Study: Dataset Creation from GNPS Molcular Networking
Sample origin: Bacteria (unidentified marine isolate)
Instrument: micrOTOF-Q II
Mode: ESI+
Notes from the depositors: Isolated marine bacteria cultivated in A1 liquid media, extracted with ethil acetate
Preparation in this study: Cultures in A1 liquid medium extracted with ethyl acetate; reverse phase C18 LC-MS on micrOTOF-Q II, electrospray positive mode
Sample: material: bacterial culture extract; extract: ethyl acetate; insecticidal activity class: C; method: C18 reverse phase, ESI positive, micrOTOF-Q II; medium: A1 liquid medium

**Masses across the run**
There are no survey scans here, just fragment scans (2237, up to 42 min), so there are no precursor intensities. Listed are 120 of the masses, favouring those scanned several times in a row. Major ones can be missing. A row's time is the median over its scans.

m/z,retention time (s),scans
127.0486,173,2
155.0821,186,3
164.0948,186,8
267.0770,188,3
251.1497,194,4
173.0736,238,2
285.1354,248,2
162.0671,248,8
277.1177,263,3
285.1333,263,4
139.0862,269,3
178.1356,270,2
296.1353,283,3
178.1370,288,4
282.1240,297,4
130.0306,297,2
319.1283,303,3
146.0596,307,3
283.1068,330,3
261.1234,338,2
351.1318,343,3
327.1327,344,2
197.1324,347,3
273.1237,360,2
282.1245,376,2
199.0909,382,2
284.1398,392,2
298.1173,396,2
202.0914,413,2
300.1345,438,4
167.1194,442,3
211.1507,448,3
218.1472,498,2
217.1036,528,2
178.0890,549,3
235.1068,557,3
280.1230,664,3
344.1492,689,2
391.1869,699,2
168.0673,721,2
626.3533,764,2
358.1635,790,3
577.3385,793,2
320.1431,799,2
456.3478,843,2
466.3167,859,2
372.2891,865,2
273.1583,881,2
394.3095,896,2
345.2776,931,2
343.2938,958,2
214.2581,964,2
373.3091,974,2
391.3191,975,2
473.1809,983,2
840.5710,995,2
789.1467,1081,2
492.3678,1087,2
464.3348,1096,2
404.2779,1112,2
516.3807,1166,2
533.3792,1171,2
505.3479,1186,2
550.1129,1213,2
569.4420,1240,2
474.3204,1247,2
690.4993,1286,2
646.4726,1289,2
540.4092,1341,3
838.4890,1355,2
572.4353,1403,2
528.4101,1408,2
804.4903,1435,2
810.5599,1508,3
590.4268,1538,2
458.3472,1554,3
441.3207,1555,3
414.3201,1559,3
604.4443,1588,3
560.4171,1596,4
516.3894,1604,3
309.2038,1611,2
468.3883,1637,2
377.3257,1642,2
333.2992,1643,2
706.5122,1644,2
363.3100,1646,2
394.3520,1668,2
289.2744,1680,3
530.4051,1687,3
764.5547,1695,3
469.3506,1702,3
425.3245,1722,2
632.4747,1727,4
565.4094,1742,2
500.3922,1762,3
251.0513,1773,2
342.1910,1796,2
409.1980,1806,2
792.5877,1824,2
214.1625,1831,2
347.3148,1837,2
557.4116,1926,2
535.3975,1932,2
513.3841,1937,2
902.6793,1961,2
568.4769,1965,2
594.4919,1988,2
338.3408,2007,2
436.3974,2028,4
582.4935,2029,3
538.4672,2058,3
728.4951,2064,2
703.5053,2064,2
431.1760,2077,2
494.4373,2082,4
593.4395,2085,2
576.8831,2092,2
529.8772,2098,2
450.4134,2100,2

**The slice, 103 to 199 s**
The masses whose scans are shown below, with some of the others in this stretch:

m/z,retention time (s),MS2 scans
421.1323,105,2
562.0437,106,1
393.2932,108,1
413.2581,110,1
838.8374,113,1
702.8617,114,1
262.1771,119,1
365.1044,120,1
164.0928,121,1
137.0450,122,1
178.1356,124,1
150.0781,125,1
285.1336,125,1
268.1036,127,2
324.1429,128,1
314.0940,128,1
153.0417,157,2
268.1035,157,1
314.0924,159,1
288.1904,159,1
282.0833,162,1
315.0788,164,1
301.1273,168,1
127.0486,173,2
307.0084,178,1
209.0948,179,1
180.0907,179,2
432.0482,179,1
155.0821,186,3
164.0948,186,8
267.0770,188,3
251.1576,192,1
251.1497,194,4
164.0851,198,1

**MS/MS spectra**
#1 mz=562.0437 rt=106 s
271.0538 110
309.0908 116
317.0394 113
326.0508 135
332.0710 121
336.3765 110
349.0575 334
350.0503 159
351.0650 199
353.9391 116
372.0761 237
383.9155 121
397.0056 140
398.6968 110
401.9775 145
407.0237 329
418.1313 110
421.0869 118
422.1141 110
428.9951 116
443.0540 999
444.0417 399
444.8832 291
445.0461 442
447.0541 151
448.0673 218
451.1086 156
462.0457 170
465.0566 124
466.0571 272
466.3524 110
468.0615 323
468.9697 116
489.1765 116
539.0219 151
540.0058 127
Tentative formulas, best first: C15H22N3O16P2+, score 0.15.

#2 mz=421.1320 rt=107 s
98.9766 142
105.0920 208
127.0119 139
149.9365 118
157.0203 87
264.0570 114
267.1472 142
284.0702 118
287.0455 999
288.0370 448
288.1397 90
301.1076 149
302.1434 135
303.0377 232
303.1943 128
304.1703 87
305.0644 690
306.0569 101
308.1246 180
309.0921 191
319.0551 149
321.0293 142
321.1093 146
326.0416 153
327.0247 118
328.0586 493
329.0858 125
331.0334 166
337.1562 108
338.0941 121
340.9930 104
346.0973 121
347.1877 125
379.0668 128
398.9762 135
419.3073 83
Losses from the precursor: C2H5NO2 to 346.0973. Low-mass fragments fit 105.0920 C5H13O2+.

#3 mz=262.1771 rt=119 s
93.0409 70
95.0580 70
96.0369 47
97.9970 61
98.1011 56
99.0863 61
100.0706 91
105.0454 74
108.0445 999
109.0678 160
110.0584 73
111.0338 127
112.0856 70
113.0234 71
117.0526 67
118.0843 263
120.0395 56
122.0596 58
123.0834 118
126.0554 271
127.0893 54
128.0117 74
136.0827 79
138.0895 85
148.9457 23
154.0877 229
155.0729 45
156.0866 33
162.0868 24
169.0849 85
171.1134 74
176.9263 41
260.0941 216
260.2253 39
Low-mass fragments fit 118.0843 C5H12NO2+, 117.0526 C5H9O3+.

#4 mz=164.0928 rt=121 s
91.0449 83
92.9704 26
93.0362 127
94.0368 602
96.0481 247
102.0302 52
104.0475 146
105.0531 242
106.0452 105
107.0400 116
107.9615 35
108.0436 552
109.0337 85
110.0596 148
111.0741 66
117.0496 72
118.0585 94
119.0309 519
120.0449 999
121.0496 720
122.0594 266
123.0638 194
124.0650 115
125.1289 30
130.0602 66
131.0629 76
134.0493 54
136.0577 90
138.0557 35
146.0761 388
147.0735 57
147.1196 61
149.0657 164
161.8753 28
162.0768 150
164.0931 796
Composition C7H10N5+; not identified further. Some main peaks are unassigned, so the spectrum may be mixed.

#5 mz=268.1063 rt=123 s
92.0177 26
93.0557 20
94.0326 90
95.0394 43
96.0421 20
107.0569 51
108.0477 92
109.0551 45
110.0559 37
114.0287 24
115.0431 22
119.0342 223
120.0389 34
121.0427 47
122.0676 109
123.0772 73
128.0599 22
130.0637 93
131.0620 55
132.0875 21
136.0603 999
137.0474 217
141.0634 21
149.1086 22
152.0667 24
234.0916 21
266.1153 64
Likely formula C10H13N5O4 ([M+H]+, ion C10H14N5O4+). Estimated probability 0.96.
Candidates for C10H13N5O4 [M+H]+, with the chance of each: Adenosine, Nc1ncnc2c1ncn2C1OC(CO)C(O)C1O (0.10); 2-(hydroxymethyl)-5-(2-imino-1H-purin-9-yl)oxolane-3,4-diol, N=c1nc2c(c[nH]1)ncn2C1OC(CO)C(O)C1O (0.04); something else (0.86)

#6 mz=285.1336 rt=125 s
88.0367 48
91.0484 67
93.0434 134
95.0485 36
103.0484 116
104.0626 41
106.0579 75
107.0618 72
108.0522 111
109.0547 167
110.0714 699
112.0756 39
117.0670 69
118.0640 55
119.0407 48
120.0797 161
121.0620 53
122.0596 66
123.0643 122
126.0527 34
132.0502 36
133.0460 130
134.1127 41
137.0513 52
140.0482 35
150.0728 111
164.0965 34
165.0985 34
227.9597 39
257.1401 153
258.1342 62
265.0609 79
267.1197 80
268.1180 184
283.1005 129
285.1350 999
Losses from the precursor: H2O to 267.1197. Low-mass fragments fit 103.0484 C3H7N2O2+.

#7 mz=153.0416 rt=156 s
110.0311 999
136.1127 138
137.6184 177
Ion formula probably C5H5N4O2+. A better scan would help confirm this. Some main peaks are unassigned, so the spectrum may be mixed.

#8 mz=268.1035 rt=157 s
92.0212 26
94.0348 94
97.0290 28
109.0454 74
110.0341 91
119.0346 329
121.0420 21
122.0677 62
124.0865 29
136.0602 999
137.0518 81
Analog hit: 1-Methyladenosine | Cn1cnc2c(ncn2C2OC(CO)C(O)C2O)c1=N | [M+H]+ | delta -14.0157 | -CH2. That gives C10H13N5O4 ([M+H]+). Treat the relationship as a lead only.

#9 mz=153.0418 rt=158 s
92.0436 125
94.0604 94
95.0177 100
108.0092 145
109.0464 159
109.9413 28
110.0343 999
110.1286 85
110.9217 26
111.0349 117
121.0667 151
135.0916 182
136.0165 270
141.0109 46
Likely formula C5H4N4O2 ([M+H]+, ion C5H5N4O2+).

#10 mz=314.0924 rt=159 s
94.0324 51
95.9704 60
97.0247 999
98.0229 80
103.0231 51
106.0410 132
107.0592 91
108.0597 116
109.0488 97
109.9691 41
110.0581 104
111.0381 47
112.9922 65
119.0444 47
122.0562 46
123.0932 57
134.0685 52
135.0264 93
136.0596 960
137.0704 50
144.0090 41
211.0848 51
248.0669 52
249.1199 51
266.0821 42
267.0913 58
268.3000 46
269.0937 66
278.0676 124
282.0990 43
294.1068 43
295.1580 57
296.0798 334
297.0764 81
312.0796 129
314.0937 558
Losses from the precursor: H2O to 296.0798, 2 H2O to 278.0676.

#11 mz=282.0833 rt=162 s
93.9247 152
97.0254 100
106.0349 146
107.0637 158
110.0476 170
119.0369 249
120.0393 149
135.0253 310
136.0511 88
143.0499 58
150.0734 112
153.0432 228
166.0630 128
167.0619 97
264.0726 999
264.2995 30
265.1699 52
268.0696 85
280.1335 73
Losses from the precursor: H2O to 264.0726.

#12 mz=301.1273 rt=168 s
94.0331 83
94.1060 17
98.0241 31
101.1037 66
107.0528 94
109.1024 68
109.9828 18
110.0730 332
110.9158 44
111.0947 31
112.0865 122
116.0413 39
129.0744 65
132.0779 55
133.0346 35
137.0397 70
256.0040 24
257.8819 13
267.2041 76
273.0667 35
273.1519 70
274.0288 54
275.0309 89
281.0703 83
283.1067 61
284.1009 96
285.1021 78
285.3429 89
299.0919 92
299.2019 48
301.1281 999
Losses from the precursor: NH3 to 284.1009. Low-mass fragments fit 109.1024 C8H13+, 98.0241 C4H4NO2+.

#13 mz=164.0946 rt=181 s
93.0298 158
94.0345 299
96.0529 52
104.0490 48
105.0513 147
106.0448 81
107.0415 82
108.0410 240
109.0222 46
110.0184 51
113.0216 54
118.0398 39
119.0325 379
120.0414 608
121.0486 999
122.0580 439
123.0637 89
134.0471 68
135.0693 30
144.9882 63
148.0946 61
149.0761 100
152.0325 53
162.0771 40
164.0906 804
[M+H]+ of C7H9N5; best candidate, uncertain: 6-dimethylaminopurine, CN(C)c1ncnc2nc[nH]c12. Estimated probability 0.59. Likely class: Imidazopyrimidines. A better scan would help confirm this.
Candidates for C7H9N5 [M+H]+, with the chance of each: 6-dimethylaminopurine, CN(C)c1ncnc2nc[nH]c12 (0.59); something else (0.41)
Peak assignments: 121.0486 C5H5N4+ loss of C2H5N; 134.0471 C5H4N5+ loss of C2H6; 164.0906 C7H10N5+ precursor

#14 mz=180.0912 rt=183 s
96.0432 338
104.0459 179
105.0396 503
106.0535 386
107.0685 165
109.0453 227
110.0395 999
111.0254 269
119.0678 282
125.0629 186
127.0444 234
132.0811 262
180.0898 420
No annotation.

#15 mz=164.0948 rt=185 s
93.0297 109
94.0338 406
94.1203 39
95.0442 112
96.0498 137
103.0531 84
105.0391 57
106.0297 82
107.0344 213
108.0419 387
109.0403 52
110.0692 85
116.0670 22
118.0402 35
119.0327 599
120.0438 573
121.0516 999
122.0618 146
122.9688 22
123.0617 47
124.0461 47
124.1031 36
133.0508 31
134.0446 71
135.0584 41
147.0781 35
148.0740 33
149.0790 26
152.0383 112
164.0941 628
[M+H]+ of C7H9N5; best candidate, uncertain: 6-dimethylaminopurine, CN(C)c1ncnc2nc[nH]c12. Estimated probability 0.60. Likely class: Imidazopyrimidines. A better scan would help confirm this.
Candidates for C7H9N5 [M+H]+, with the chance of each: 6-dimethylaminopurine, CN(C)c1ncnc2nc[nH]c12 (0.60); something else (0.40)
Peak assignments: 107.0344 C4H3N4+ loss of C3H7N; 110.0692 C5H8N3+ loss of C2H2N2; 121.0516 C5H5N4+ loss of C2H5N; 134.0446 C5H4N5+ loss of C2H6; 164.0941 C7H10N5+ precursor

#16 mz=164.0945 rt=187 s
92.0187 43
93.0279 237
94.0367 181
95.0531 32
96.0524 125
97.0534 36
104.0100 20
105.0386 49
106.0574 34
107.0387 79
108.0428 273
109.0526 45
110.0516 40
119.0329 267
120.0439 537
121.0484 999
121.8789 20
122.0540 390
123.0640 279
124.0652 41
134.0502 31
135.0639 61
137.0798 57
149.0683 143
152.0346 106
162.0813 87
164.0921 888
Composition C7H10N5+; not identified further. A better scan would help confirm this. Some main peaks are unassigned, so the spectrum may be mixed.

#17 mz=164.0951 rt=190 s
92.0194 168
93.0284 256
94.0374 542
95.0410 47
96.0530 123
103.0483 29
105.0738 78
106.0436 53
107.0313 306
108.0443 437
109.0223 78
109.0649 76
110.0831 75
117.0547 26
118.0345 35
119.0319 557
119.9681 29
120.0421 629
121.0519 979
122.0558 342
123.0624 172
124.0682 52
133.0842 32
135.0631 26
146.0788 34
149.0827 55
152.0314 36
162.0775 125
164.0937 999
Ion formula probably C7H10N5+. A better scan would help confirm this.

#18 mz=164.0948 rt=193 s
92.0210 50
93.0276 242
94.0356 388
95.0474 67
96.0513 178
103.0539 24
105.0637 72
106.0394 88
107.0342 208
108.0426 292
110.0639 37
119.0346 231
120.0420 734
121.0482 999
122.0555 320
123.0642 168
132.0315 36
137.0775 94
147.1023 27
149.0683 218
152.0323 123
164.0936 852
Composition C7H10N5+; not identified further. A better scan would help confirm this.

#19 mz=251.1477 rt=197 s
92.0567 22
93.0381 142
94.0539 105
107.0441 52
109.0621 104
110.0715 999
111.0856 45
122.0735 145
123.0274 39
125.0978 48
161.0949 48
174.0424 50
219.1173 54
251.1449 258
Tentative formulas, best first: C15H23OS+, score 0.13.

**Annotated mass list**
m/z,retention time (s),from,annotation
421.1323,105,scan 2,unknown
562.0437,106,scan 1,unknown
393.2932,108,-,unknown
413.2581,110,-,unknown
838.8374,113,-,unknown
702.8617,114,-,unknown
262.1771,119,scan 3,unknown
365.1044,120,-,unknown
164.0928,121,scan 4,probably C7H10N5+ (the spectrum may be mixed)
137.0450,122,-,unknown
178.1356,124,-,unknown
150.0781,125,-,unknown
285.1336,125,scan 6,unknown
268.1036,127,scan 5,probably C10H13N5O4 [M+H]+
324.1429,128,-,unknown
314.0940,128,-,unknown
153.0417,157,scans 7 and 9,probably C5H4N4O2 [M+H]+
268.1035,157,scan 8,probably C10H13N5O4 [M+H]+
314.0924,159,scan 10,unknown
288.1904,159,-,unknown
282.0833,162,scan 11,unknown
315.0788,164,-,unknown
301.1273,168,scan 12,unknown
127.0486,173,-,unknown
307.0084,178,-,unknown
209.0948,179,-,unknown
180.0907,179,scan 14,unknown
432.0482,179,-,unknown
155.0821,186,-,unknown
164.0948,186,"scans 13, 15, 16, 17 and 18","tentatively 6-dimethylaminopurine, C7H9N5 [M+H]+"
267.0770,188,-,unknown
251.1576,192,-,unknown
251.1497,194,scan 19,unknown
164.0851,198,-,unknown